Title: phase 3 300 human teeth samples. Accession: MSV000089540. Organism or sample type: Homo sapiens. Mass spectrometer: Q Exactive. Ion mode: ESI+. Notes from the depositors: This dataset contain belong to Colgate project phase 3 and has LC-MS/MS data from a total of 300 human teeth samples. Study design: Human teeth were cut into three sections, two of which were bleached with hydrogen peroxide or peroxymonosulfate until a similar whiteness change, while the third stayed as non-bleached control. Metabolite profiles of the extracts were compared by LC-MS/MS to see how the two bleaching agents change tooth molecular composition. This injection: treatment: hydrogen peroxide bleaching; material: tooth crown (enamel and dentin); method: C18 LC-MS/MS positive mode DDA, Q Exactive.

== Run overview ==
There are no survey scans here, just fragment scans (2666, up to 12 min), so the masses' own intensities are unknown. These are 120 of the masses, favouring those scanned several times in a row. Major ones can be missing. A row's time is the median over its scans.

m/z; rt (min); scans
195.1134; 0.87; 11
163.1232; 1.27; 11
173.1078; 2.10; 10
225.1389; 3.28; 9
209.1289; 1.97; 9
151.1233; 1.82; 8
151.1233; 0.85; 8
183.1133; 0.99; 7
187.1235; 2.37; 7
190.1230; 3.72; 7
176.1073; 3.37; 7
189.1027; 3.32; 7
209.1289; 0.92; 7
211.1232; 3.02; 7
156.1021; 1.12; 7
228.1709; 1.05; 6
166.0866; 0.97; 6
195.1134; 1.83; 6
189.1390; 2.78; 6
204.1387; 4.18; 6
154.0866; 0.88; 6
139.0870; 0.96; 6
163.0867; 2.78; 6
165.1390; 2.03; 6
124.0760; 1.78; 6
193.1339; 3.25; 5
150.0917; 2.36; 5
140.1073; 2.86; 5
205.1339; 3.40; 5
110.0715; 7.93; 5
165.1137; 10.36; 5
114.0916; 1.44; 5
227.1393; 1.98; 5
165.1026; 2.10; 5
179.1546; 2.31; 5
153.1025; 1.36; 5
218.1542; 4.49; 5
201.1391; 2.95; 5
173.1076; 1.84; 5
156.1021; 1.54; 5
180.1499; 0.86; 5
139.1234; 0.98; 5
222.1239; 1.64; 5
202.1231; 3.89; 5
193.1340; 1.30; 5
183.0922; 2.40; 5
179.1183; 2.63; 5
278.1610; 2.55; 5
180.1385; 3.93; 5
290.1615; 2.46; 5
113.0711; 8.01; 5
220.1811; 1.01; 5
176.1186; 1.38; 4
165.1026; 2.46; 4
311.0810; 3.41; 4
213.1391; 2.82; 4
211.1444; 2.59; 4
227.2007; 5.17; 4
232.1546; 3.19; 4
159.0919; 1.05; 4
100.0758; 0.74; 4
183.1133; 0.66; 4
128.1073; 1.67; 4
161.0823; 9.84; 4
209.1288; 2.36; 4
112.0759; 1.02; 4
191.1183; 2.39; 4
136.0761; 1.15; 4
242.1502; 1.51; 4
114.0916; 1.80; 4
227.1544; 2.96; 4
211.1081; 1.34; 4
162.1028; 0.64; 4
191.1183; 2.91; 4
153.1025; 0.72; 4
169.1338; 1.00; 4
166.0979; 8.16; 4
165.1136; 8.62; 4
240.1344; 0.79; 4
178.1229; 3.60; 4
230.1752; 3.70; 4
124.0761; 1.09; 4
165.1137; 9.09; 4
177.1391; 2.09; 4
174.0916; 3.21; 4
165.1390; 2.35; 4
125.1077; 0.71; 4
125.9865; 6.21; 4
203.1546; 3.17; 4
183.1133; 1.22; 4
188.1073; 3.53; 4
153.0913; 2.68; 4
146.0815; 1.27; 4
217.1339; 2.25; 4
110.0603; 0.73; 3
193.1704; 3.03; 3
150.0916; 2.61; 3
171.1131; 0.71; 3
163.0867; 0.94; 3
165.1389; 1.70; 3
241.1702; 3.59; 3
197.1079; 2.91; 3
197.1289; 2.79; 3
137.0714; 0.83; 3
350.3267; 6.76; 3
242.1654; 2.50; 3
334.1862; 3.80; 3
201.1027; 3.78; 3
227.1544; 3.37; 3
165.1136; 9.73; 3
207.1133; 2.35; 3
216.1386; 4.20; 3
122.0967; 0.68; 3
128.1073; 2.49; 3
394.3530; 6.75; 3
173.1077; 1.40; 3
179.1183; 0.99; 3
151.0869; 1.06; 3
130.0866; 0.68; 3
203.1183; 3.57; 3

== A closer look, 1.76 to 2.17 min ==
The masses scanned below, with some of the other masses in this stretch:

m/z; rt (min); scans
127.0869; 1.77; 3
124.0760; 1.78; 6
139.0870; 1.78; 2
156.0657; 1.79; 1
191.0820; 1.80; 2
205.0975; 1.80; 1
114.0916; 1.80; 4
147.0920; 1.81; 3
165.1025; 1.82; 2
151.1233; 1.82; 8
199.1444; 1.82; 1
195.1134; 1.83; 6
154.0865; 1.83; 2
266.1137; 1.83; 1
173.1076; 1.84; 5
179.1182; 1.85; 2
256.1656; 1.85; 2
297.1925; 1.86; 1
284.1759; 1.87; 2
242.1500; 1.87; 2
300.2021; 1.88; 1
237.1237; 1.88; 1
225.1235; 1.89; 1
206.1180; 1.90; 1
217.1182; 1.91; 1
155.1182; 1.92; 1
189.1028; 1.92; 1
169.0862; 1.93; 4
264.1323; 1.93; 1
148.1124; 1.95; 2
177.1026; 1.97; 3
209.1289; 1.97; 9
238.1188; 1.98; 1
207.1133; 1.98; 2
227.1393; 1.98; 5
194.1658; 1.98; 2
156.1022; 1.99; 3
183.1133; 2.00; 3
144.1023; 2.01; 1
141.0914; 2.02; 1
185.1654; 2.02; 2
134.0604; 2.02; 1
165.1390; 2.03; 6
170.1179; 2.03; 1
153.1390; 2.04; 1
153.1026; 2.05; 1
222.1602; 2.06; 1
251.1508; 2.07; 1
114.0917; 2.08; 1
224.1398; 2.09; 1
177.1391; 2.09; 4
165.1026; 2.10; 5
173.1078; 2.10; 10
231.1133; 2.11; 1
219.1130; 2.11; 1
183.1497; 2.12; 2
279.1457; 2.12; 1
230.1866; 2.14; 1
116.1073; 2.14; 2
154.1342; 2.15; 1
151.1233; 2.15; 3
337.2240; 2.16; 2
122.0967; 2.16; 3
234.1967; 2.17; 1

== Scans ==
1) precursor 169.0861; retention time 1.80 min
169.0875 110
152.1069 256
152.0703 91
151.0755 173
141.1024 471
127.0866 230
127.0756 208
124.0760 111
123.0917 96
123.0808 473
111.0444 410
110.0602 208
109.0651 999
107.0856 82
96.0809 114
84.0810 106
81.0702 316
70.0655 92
Mass differences fit H2O to 151.0755, C2H2O to 127.0756, CH2O2 to 123.0808, C2H4O2 to 109.0651. Small ions: 127.0866 C6H11N2O+, 127.0756 C7H11O2+, 124.0760 C7H10NO+, 123.0917 C7H11N2+, 123.0808 C8H11O+, 111.0444 C6H7O2+, 110.0602 C6H8NO+, 109.0651 C7H9O+, 107.0856 C8H11+, 96.0809 C6H10N+, 81.0702 C6H9+.

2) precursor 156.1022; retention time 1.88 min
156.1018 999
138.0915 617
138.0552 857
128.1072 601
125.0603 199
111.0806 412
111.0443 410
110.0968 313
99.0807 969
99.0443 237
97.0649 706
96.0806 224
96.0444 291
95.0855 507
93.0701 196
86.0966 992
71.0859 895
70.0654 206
The ion is C8H14NO2+.
Peak assignments: 70.0654 C4H8N+ (C4H6O2 lost); 71.0859 C5H11+ (C3H3NO2 lost); 86.0966 C5H12N+ (C3H2O2 lost); 93.0701 C7H9+ (CH5NO2 lost); 95.0855 C7H11+ (CH3NO2 lost); 96.0444 C5H6NO+ (C3H8O lost); 96.0806 C6H10N+ (C2H4O2 lost); 97.0649 C6H9O+ (C2H5NO lost); 99.0443 C5H7O2+ (C3H7N lost); 99.0807 C6H11O+ (C2H3NO lost); 110.0968 C7H12N+ (CH2O2 lost); 111.0443 C6H7O2+ (C2H7N lost); 111.0806 C7H11O+ (CH3NO lost); 125.0603 C7H9O2+ (CH5N lost); 128.1072 C7H14NO+ (CO lost); 138.0915 C8H12NO+ (H2O lost); 156.1018 C8H14NO2+ precursor

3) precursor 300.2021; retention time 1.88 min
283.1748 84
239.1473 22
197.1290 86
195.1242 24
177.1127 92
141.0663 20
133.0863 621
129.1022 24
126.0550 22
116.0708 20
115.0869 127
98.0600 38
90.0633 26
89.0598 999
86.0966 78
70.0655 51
[M+NH4]+ of C12H26O7: Hexaethylene glycol, OCCOCCOCCOCCOCCOCCO. Likely class: Organooxygen compounds.
Peak assignments: 89.0598 C4H9O2+ (piece *CCOCCO); 133.0863 C6H13O3+ (piece *CCOCCOCCO); 283.1748 C12H27O7+ (NH3 lost)
Structure candidates for C12H26O7 [M+NH4]+, most likely first: Hexaethylene glycol, OCCOCCOCCOCCOCCOCCO, p=0.91; something else, p=0.09

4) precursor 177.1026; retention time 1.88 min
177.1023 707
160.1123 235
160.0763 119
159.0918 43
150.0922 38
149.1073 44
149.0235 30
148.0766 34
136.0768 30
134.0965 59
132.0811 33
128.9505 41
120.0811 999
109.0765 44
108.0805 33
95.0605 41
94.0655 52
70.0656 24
The ion is C10H13N2O+.
Peak assignments: 94.0655 C6H8N+ (C4H5NO lost); 95.0605 C5H7N2+ (C5H6O lost); 109.0765 C6H9N2+ (C4H4O lost); 120.0811 C8H10N+ (C2H3NO lost); 134.0965 C9H12N+ (HNCO lost); 149.1073 C9H13N2+ (CO lost); 159.0918 C10H11N2+ (H2O lost); 160.0763 C10H10NO+ (NH3 lost); 177.1023 C10H13N2O+ precursor

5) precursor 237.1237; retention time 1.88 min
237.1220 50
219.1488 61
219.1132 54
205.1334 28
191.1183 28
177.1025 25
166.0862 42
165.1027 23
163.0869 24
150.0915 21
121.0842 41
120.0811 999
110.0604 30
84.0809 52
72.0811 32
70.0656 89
C12H17N2O3+; most likely C12H16N2O3 as [M+H]+. No structure assigned. Likely class: Carboxylic acids and derivatives.
Peak assignments: 70.0656 C4H8N+; 84.0809 C5H10N+; 120.0811 C8H10N+; 166.0862 C9H12NO2+ (C3H5NO lost); 219.1132 C12H15N2O2+ (H2O lost); 237.1220 C12H17N2O3+ precursor

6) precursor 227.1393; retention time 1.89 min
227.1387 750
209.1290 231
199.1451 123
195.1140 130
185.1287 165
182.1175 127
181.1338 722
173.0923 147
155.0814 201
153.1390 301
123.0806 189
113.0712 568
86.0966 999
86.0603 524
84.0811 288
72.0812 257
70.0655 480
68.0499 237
C11H19N2O3+; most likely C11H18N2O3 as [M+H]+. No structure assigned. Likely class: Carboxylic acids and derivatives.
Peak assignments: 68.0499 C4H6N+; 70.0655 C4H8N+; 72.0812 C4H10N+; 84.0811 C5H10N+; 86.0603 C4H8NO+; 86.0966 C5H12N+; 113.0712 C5H9N2O+; 123.0806 C8H11O+; 153.1390 C9H17N2+ (C2H2O3 lost); 155.0814 C7H11N2O2+ (C4H8O lost); 173.0923 C7H13N2O3+ (C4H6 lost); 181.1338 C10H17N2O+ (CH2O2 lost); 182.1175 C10H16NO2+ (CH3NO lost); 185.1287 C9H17N2O2+ (C2H2O lost); 195.1140 C10H15N2O2+ (CH4O lost); 199.1451 C10H19N2O2+ (CO lost); 209.1290 C11H17N2O2+ (H2O lost); 227.1387 C11H19N2O3+ precursor

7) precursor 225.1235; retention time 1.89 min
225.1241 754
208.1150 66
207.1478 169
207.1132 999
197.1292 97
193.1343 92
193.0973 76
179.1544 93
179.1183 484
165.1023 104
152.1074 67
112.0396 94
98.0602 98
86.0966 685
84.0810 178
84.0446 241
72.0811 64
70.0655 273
The ion is C11H17N2O3+.
Peak assignments: 70.0655 C4H8N+; 72.0811 C4H10N+; 84.0446 C4H6NO+; 84.0810 C5H10N+; 86.0966 C5H12N+; 98.0602 C5H8NO+; 112.0396 C5H6NO2+; 152.1074 C9H14NO+ (C2H3NO2 lost); 165.1023 C9H13N2O+ (C2H4O2 lost); 179.1183 C10H15N2O+ (CH2O2 lost); 193.0973 C10H13N2O2+ (CH4O lost); 197.1292 C10H17N2O2+ (CO lost); 207.1132 C11H15N2O2+ (H2O lost); 225.1241 C11H17N2O3+ precursor

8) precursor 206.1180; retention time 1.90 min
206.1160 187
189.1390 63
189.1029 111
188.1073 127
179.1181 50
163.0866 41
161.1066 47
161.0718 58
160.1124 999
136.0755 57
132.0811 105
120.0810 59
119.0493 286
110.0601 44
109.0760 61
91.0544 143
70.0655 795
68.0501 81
The ion is C12H16NO2+.
Peak assignments: 68.0501 C4H6N+; 70.0655 C4H8N+; 91.0544 C7H7+; 110.0601 C6H8NO+ (C6H8O lost); 119.0493 C8H7O+ (C4H9NO lost); 120.0810 C8H10N+ (C4H6O2 lost); 132.0811 C9H10N+ (C3H6O2 lost); 136.0755 C8H10NO+ (C4H6O lost); 160.1124 C11H14N+ (CH2O2 lost); 188.1073 C12H14NO+ (H2O lost); 206.1160 C12H16NO2+ precursor

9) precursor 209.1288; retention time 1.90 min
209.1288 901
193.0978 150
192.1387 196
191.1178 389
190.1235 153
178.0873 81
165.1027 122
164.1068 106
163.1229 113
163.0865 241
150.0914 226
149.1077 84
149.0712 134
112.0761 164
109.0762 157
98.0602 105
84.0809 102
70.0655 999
The ion is C11H17N2O2+.
Peak assignments: 70.0655 C4H8N+; 84.0809 C5H10N+; 98.0602 C5H8NO+; 109.0762 C6H9N2+; 112.0761 C6H10NO+ (C5H7NO lost); 149.0712 C8H9N2O+ (C3H8O lost); 149.1077 C9H13N2+ (C2H4O2 lost); 150.0914 C9H12NO+ (C2H5NO lost); 163.0865 C9H11N2O+ (C2H6O lost); 163.1229 C10H15N2+ (CH2O2 lost); 164.1068 C10H14NO+ (CH3NO lost); 165.1027 C9H13N2O+ (C2H4O lost); 178.0873 C10H12NO2+ (CH5N lost); 191.1178 C11H15N2O+ (H2O lost); 193.0978 C10H13N2O2+ (CH4 lost); 209.1288 C11H17N2O2+ precursor

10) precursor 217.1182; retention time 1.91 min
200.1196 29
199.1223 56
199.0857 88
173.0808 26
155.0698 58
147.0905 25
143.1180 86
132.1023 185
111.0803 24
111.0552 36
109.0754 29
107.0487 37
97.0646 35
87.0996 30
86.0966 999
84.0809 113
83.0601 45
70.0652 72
C9H17N2O4+; most likely C9H16N2O4 as [M+H]+. No structure assigned. Likely class: Carboxylic acids and derivatives.
Peak assignments: 70.0652 C4H8N+; 83.0601 C4H7N2+; 84.0809 C5H10N+; 86.0966 C5H12N+; 132.1023 C6H14NO2+ (C3H3NO2 lost); 143.1180 C7H15N2O+ (C2H2O3 lost); 155.0698 C8H11O3+ (CH6N2O lost)
Structure candidates for C9H16N2O4 [M+H]+, most likely first: 2-[(2-formamidoacetyl)amino]-4-methylpentanoic acid, CC(C)CC(NC(=O)CNC=O)C(=O)O, p=0.18; something else, p=0.82

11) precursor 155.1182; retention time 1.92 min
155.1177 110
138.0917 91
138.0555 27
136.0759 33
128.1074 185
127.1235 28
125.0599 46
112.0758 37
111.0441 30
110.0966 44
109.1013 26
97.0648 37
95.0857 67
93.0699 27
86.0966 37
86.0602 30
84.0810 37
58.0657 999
The ion is C8H15N2O+.
Peak assignments: 58.0657 C3H8N+ (C5H7NO lost); 95.0857 C7H11+ (CH4N2O lost); 110.0966 C7H12N+ (CH3NO lost); 128.1074 C7H14NO+ (HCN lost); 138.0917 C8H12NO+ (NH3 lost); 155.1177 C8H15N2O+ precursor

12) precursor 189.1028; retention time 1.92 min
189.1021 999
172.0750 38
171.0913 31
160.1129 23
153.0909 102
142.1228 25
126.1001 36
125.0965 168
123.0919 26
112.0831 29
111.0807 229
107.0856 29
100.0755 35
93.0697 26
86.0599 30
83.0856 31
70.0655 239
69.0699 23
The ion is C11H13N2O+.
Peak assignments: 69.0699 C5H9+; 70.0655 C4H8N+; 86.0599 C4H8NO+; 93.0697 C7H9+ (C4H4N2O lost); 100.0755 C5H10NO+ (C6H3N lost); 107.0856 C8H11+ (C3H2N2O lost); 111.0807 C7H11O+ (C4H2N2 lost); 123.0919 C7H11N2+ (C4H2O lost); 171.0913 C11H11N2+ (H2O lost); 189.1021 C11H13N2O+ precursor

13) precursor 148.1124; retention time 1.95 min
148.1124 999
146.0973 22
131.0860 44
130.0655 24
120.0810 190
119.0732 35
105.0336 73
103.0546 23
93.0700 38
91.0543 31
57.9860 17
The ion is C10H14N+.
Peak assignments: 91.0543 C7H7+ (C3H7N lost); 93.0700 C7H9+ (C3H5N lost); 103.0546 C8H7+ (C2H7N lost); 119.0732 C8H9N+•; 120.0810 C8H10N+ (C2H4 lost); 131.0860 C10H11+ (NH3 lost); 148.1124 C10H14N+ precursor

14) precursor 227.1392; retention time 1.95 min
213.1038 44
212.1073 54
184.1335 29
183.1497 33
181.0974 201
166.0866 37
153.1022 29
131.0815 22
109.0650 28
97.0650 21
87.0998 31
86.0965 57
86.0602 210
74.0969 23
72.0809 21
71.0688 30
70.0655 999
C11H19N2O3+; most likely C11H18N2O3 as [M+H]+. No structure assigned. Likely class: Carboxylic acids and derivatives.
Peak assignments: 70.0655 C4H8N+; 86.0602 C4H8NO+; 86.0965 C5H12N+; 181.0974 C9H13N2O2+ (C2H6O lost)

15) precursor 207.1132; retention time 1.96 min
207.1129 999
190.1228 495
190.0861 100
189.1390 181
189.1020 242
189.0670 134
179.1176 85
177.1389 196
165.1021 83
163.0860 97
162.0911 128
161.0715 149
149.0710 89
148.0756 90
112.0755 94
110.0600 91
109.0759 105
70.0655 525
The ion is C11H15N2O2+.
Peak assignments: 70.0655 C4H8N+; 109.0759 C6H9N2+ (C5H6O2 lost); 110.0600 C6H8NO+ (C5H7NO lost); 112.0755 C6H10NO+ (C5H5NO lost); 148.0756 C9H10NO+ (C2H5NO lost); 149.0710 C8H9N2O+ (C3H6O lost); 161.0715 C9H9N2O+ (C2H6O lost); 162.0911 C10H12NO+ (CH3NO lost); 165.1021 C9H13N2O+ (C2H2O lost); 179.1176 C10H15N2O+ (CO lost); 189.1020 C11H13N2O+ (H2O lost); 190.0861 C11H12NO2+ (NH3 lost); 207.1129 C11H15N2O2+ precursor

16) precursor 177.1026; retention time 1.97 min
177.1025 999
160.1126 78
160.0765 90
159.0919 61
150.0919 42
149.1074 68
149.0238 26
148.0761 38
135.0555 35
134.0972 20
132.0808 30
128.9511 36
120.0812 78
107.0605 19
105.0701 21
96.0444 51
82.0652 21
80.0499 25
The ion is C10H13N2O+.
Peak assignments: 80.0499 C5H6N+ (C5H7NO lost); 82.0652 C5H8N+ (C5H5NO lost); 96.0444 C5H6NO+ (C5H7N lost); 105.0701 C8H9+ (C2H4N2O lost); 107.0605 C6H7N2+ (C4H6O lost); 120.0812 C8H10N+ (C2H3NO lost); 132.0808 C9H10N+ (CH3NO lost); 134.0972 C9H12N+ (HNCO lost); 135.0555 C7H7N2O+ (C3H6 lost); 148.0761 C9H10NO+ (CH3N lost); 149.1074 C9H13N2+ (CO lost); 150.0919 C9H12NO+ (HCN lost); 159.0919 C10H11N2+ (H2O lost); 160.0765 C10H10NO+ (NH3 lost); 177.1025 C10H13N2O+ precursor

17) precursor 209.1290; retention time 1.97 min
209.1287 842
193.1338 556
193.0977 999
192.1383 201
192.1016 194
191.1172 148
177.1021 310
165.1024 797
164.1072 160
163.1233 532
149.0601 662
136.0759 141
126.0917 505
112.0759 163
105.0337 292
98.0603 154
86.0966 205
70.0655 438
The ion is C11H17N2O2+.
Peak assignments: 70.0655 C4H8N+; 86.0966 C5H12N+; 98.0603 C5H8NO+; 105.0337 C7H5O+; 112.0759 C6H10NO+ (C5H7NO lost); 126.0917 C7H12NO+ (C4H5NO lost); 136.0759 C8H10NO+ (C3H7NO lost); 149.0601 C9H9O2+ (C2H8N2 lost); 163.1233 C10H15N2+ (CH2O2 lost); 164.1072 C10H14NO+ (CH3NO lost); 165.1024 C9H13N2O+ (C2H4O lost); 177.1021 C10H13N2O+ (CH4O lost); 192.1016 C11H14NO2+ (NH3 lost); 193.0977 C10H13N2O2+ (CH4 lost); 209.1287 C11H17N2O2+ precursor

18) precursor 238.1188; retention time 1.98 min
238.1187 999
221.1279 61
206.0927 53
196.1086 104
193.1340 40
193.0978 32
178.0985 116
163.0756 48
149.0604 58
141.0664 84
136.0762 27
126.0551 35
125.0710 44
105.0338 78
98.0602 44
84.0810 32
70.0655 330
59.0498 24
The ion is C11H16N3O3+.
Peak assignments: 59.0498 C3H7O+; 70.0655 C4H8N+; 84.0810 C5H10N+; 98.0602 C5H8NO+; 105.0338 C7H5O+; 125.0710 C6H9N2O+; 126.0551 C6H8NO2+; 136.0762 C8H10NO+; 141.0664 C6H9N2O2+ (C5H7NO lost); 149.0604 C9H9O2+ (C2H7N3O lost); 163.0756 C10H11O2+ (CH5N3O lost); 178.0985 C9H12N3O+ (C2H4O2 lost); 193.0978 C10H13N2O2+ (CH3NO lost); 196.1086 C9H14N3O2+ (C2H2O lost); 206.0927 C10H12N3O2+ (CH4O lost); 238.1187 C11H16N3O3+ precursor

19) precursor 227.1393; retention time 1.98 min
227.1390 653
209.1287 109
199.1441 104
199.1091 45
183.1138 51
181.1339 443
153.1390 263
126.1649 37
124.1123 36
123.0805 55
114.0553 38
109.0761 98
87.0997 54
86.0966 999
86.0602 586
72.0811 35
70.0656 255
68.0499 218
C11H19N2O3+; most likely C11H18N2O3 as [M+H]+. No structure assigned. Likely class: Carboxylic acids and derivatives.
Peak assignments: 68.0499 C4H6N+; 70.0656 C4H8N+; 86.0602 C4H8NO+; 86.0966 C5H12N+; 109.0761 C6H9N2+; 123.0805 C8H11O+; 153.1390 C9H17N2+ (C2H2O3 lost); 181.1339 C10H17N2O+ (CH2O2 lost); 183.1138 C9H15N2O2+ (C2H4O lost); 199.1091 C9H15N2O3+ (C2H4 lost); 199.1441 C10H19N2O2+ (CO lost); 209.1287 C11H17N2O2+ (H2O lost); 227.1390 C11H19N2O3+ precursor
Structure candidates for C11H18N2O3 [M+H]+, most likely first: CC(C)CC1NC(=O)C2C(O)CCN2C1=O, p=0.27; cyclo(L-Leu-L-4-Hyp), CC(C)CC1NC(=O)C2CC(O)CN2C1=O, p=0.12; cyclo(2-Hydroxy-Pro-Leu), CC(C)CC1NC(=O)C2(O)CCCN2C1=O, p=0.09; CCC(C)C1NC(=O)C2C(O)CCN2C1=O, p=0.06; CC(C)CC1N=C(O)C2CCC(O)N2C1=O, p=0.06; something else, p=0.40

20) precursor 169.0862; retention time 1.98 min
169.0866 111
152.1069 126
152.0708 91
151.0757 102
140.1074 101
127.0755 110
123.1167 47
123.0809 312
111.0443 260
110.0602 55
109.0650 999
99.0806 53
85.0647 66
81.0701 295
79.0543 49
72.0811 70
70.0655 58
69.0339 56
C9H13O3+; most likely C9H12O3 as [M+H]+. No structure assigned.
Peak assignments: 69.0339 C4H5O+; 79.0543 C6H7+ (C3H6O3 lost); 81.0701 C6H9+ (C3H4O3 lost); 85.0647 C5H9O+ (C4H4O2 lost); 99.0806 C6H11O+ (C3H2O2 lost); 109.0650 C7H9O+ (C2H4O2 lost); 111.0443 C6H7O2+ (C3H6O lost); 123.0809 C8H11O+ (CH2O2 lost); 127.0755 C7H11O2+ (C2H2O lost); 151.0757 C9H11O2+ (H2O lost); 169.0866 C9H13O3+ precursor
Structure candidates for C9H12O3 [M+H]+, most likely first: 3-methyl-2-(3-oxobutyl)-2H-furan-5-one, CC(=O)CCC1OC(=O)C=C1C, p=0.40; 3,5-dimethyl-5-(2-oxopropyl)furan-2-one, CC(=O)CC1(C)C=C(C)C(=O)O1, p=0.10; CC(=O)CCC1=C(C)COC1=O (in silico), p=0.05; something else, p=0.45

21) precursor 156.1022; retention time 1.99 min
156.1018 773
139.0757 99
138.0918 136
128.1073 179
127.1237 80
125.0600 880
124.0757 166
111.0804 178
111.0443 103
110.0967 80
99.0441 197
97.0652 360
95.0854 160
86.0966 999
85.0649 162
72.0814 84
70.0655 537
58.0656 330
The ion is C8H14NO2+.
Peak assignments: 58.0656 C3H8N+ (C5H6O2 lost); 70.0655 C4H8N+ (C4H6O2 lost); 72.0814 C4H10N+ (C4H4O2 lost); 85.0649 C5H9O+ (C3H5NO lost); 86.0966 C5H12N+ (C3H2O2 lost); 95.0854 C7H11+ (CH3NO2 lost); 97.0652 C6H9O+ (C2H5NO lost); 99.0441 C5H7O2+ (C3H7N lost); 110.0967 C7H12N+ (CH2O2 lost); 111.0443 C6H7O2+ (C2H7N lost); 111.0804 C7H11O+ (CH3NO lost); 124.0757 C7H10NO+ (CH4O lost); 125.0600 C7H9O2+ (CH5N lost); 128.1073 C7H14NO+ (CO lost); 138.0918 C8H12NO+ (H2O lost); 139.0757 C8H11O2+ (NH3 lost); 156.1018 C8H14NO2+ precursor

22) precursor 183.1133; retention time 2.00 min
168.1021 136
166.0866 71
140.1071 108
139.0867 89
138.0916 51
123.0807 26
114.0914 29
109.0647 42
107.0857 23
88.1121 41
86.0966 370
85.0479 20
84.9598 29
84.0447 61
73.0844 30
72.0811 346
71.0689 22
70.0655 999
C9H15N2O2+; most likely C9H14N2O2 as [M+H]+. No structure assigned.
Peak assignments: 70.0655 C4H8N+; 72.0811 C4H10N+; 84.0447 C4H6NO+ (C5H9NO lost); 86.0966 C5H12N+ (C4H3NO2 lost); 109.0647 C7H9O+ (C2H6N2O lost); 138.0916 C8H12NO+ (CH3NO lost); 139.0867 C7H11N2O+ (C2H4O lost); 140.1071 C8H14NO+ (HNCO lost); 166.0866 C9H12NO2+ (NH3 lost)

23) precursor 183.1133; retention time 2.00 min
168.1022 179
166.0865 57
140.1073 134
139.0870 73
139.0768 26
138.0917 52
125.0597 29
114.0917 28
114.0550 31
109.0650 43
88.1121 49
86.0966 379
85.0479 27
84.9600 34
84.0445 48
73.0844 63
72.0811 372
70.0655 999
C9H15N2O2+; most likely C9H14N2O2 as [M+H]+. No structure assigned.
Peak assignments: 70.0655 C4H8N+; 72.0811 C4H10N+; 84.0445 C4H6NO+ (C5H9NO lost); 86.0966 C5H12N+ (C4H3NO2 lost); 109.0650 C7H9O+ (C2H6N2O lost); 138.0917 C8H12NO+ (CH3NO lost); 139.0870 C7H11N2O+ (C2H4O lost); 140.1073 C8H14NO+ (HNCO lost); 166.0865 C9H12NO2+ (NH3 lost)

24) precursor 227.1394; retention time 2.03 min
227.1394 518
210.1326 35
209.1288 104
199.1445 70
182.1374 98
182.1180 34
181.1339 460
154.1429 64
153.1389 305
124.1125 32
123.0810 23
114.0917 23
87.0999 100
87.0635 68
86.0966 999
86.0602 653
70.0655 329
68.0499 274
C11H19N2O3+; most likely C11H18N2O3 as [M+H]+. No structure assigned. Likely class: Carboxylic acids and derivatives.
Peak assignments: 68.0499 C4H6N+; 70.0655 C4H8N+; 86.0602 C4H8NO+; 86.0966 C5H12N+; 153.1389 C9H17N2+ (C2H2O3 lost); 181.1339 C10H17N2O+ (CH2O2 lost); 199.1445 C10H19N2O2+ (CO lost); 209.1288 C11H17N2O2+ (H2O lost); 227.1394 C11H19N2O3+ precursor
Structure candidates for C11H18N2O3 [M+H]+, most likely first: CC(C)CC1NC(=O)C2C(O)CCN2C1=O, p=0.27; cyclo(L-Leu-L-4-Hyp), CC(C)CC1NC(=O)C2CC(O)CN2C1=O, p=0.12; cyclo(2-Hydroxy-Pro-Leu), CC(C)CC1NC(=O)C2(O)CCCN2C1=O, p=0.09; CCC(C)C1NC(=O)C2C(O)CCN2C1=O, p=0.06; CC(C)CC1N=C(O)C2CCC(O)N2C1=O, p=0.06; something else, p=0.40

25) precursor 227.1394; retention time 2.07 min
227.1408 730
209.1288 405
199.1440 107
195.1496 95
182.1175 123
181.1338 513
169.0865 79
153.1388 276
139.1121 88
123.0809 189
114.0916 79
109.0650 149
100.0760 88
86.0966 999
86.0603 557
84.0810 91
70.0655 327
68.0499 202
C11H19N2O3+; most likely C11H18N2O3 as [M+H]+. No structure assigned. Likely class: Carboxylic acids and derivatives.
Peak assignments: 68.0499 C4H6N+; 70.0655 C4H8N+; 84.0810 C5H10N+; 86.0603 C4H8NO+; 86.0966 C5H12N+; 100.0760 C5H10NO+; 109.0650 C7H9O+; 114.0916 C6H12NO+; 123.0809 C8H11O+; 139.1121 C9H15O+ (C2H4N2O2 lost); 153.1388 C9H17N2+ (C2H2O3 lost); 169.0865 C9H13O3+ (C2H6N2 lost); 181.1338 C10H17N2O+ (CH2O2 lost); 182.1175 C10H16NO2+ (CH3NO lost); 199.1440 C10H19N2O2+ (CO lost); 209.1288 C11H17N2O2+ (H2O lost); 227.1408 C11H19N2O3+ precursor
Structure candidates for C11H18N2O3 [M+H]+, most likely first: CC(C)CC1NC(=O)C2C(O)CCN2C1=O, p=0.17; CC(C)CC1N=C(O)C2CCC(O)N2C1=O, p=0.08; cyclo(2-Hydroxy-Pro-Leu), CC(C)CC1NC(=O)C2(O)CCCN2C1=O, p=0.07; something else, p=0.68

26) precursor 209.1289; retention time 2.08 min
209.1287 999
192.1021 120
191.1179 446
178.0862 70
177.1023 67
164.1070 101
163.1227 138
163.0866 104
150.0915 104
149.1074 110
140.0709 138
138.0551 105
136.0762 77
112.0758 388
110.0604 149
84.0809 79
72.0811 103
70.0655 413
The ion is C11H17N2O2+.
Peak assignments: 70.0655 C4H8N+; 72.0811 C4H10N+; 84.0809 C5H10N+; 110.0604 C6H8NO+ (C5H9NO lost); 112.0758 C6H10NO+ (C5H7NO lost); 136.0762 C8H10NO+ (C3H7NO lost); 138.0551 C7H8NO2+ (C4H9N lost); 140.0709 C7H10NO2+ (C4H7N lost); 149.1074 C9H13N2+ (C2H4O2 lost); 150.0915 C9H12NO+ (C2H5NO lost); 163.0866 C9H11N2O+ (C2H6O lost); 163.1227 C10H15N2+ (CH2O2 lost); 164.1070 C10H14NO+ (CH3NO lost); 177.1023 C10H13N2O+ (CH4O lost); 178.0862 C10H12NO2+ (CH5N lost); 191.1179 C11H15N2O+ (H2O lost); 192.1021 C11H14NO2+ (NH3 lost); 209.1287 C11H17N2O2+ precursor

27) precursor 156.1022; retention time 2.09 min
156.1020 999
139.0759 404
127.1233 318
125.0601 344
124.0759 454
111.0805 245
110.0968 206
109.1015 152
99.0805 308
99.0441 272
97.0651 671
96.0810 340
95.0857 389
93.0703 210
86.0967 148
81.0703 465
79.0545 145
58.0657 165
The ion is C8H14NO2+.
Peak assignments: 58.0657 C3H8N+ (C5H6O2 lost); 79.0545 C6H7+ (C2H7NO2 lost); 81.0703 C6H9+ (C2H5NO2 lost); 86.0967 C5H12N+ (C3H2O2 lost); 93.0703 C7H9+ (CH5NO2 lost); 95.0857 C7H11+ (CH3NO2 lost); 96.0810 C6H10N+ (C2H4O2 lost); 97.0651 C6H9O+ (C2H5NO lost); 99.0441 C5H7O2+ (C3H7N lost); 99.0805 C6H11O+ (C2H3NO lost); 110.0968 C7H12N+ (CH2O2 lost); 111.0805 C7H11O+ (CH3NO lost); 124.0759 C7H10NO+ (CH4O lost); 125.0601 C7H9O2+ (CH5N lost); 139.0759 C8H11O2+ (NH3 lost); 156.1020 C8H14NO2+ precursor

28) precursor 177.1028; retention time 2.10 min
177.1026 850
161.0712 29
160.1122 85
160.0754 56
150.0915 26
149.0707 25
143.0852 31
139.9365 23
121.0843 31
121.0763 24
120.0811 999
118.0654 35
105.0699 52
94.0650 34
The ion is C10H13N2O+.
Peak assignments: 105.0699 C8H9+ (C2H4N2O lost); 120.0811 C8H10N+ (C2H3NO lost); 160.0754 C10H10NO+ (NH3 lost); 177.1026 C10H13N2O+ precursor

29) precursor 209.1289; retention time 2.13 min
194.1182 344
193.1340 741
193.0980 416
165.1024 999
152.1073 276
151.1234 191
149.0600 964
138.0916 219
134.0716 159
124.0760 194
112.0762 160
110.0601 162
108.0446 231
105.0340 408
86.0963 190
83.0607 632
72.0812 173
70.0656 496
The ion is C11H17N2O2+. A better scan would help confirm this.
Peak assignments: 70.0656 C4H8N+; 72.0812 C4H10N+; 83.0607 C4H7N2+; 86.0963 C5H12N+; 105.0340 C7H5O+; 108.0446 C6H6NO+; 110.0601 C6H8NO+ (C5H9NO lost); 112.0762 C6H10NO+ (C5H7NO lost); 124.0760 C7H10NO+ (C4H7NO lost); 138.0916 C8H12NO+ (C3H5NO lost); 149.0600 C9H9O2+ (C2H8N2 lost); 151.1234 C9H15N2+ (C2H2O2 lost); 152.1073 C9H14NO+ (C2H3NO lost); 165.1024 C9H13N2O+ (C2H4O lost); 193.0980 C10H13N2O2+ (CH4 lost)

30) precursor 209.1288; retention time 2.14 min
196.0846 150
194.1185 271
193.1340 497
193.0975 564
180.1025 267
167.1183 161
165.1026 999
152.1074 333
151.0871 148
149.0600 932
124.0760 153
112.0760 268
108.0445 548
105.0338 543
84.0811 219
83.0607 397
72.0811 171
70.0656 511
The ion is C11H17N2O2+. A better scan would help confirm this.
Peak assignments: 70.0656 C4H8N+; 72.0811 C4H10N+; 83.0607 C4H7N2+; 84.0811 C5H10N+; 105.0338 C7H5O+; 108.0445 C6H6NO+; 112.0760 C6H10NO+ (C5H7NO lost); 124.0760 C7H10NO+ (C4H7NO lost); 149.0600 C9H9O2+ (C2H8N2 lost); 151.0871 C8H11N2O+ (C3H6O lost); 152.1074 C9H14NO+ (C2H3NO lost); 165.1026 C9H13N2O+ (C2H4O lost); 167.1183 C9H15N2O+ (C2H2O lost); 180.1025 C10H14NO2+ (CH3N lost); 193.0975 C10H13N2O2+ (CH4 lost)

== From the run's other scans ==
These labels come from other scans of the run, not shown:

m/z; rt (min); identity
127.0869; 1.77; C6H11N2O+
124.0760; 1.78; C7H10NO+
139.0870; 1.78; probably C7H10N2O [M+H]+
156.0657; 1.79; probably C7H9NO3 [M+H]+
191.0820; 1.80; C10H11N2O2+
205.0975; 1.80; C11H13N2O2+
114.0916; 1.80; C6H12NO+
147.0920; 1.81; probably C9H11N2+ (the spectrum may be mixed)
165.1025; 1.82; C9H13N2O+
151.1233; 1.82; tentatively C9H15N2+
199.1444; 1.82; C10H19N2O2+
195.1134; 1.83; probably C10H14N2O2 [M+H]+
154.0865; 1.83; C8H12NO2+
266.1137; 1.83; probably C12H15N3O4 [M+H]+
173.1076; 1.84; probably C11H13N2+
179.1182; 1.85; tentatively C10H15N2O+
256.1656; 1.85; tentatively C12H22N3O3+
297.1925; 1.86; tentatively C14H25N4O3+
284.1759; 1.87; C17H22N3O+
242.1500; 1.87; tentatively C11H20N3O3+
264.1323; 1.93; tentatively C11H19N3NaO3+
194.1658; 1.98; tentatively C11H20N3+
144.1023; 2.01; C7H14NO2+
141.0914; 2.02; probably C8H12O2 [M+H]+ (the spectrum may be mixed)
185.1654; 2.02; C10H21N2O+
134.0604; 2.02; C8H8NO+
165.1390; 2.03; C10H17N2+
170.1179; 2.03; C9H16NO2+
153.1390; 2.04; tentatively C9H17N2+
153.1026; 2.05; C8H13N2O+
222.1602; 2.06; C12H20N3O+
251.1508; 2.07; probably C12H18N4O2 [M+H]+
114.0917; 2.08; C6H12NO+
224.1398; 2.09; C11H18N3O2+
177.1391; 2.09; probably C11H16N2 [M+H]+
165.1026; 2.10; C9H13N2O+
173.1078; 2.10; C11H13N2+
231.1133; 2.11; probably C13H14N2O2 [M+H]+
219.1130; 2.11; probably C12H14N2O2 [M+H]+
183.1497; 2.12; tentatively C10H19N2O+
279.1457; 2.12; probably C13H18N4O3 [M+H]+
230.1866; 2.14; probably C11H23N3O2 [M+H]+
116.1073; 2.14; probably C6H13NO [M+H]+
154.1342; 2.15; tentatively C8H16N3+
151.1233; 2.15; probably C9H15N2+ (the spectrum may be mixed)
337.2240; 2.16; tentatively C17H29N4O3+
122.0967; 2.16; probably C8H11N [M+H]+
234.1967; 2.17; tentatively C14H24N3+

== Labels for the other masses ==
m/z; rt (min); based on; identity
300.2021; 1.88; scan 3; Hexaethylene glycol, C12H26O7 [M+NH4]+, usually a lab contaminant
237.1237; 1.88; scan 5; probably C12H16N2O3 [M+H]+
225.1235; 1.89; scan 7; C11H17N2O3+
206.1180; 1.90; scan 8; C12H16NO2+
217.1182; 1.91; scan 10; probably C9H16N2O4 [M+H]+
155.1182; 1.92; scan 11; C8H15N2O+
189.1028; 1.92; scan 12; C11H13N2O+
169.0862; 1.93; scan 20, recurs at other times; probably C9H12O3 [M+H]+ (perhaps background, or a peak's tail)
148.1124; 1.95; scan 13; C10H14N+
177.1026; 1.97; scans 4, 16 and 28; C10H13N2O+
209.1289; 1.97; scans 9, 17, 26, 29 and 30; C11H17N2O2+
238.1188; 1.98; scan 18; C11H16N3O3+
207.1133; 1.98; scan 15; C11H15N2O2+
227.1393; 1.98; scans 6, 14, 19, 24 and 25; probably C11H18N2O3 [M+H]+
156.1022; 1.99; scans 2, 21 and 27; C8H14NO2+
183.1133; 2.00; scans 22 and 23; probably C9H14N2O2 [M+H]+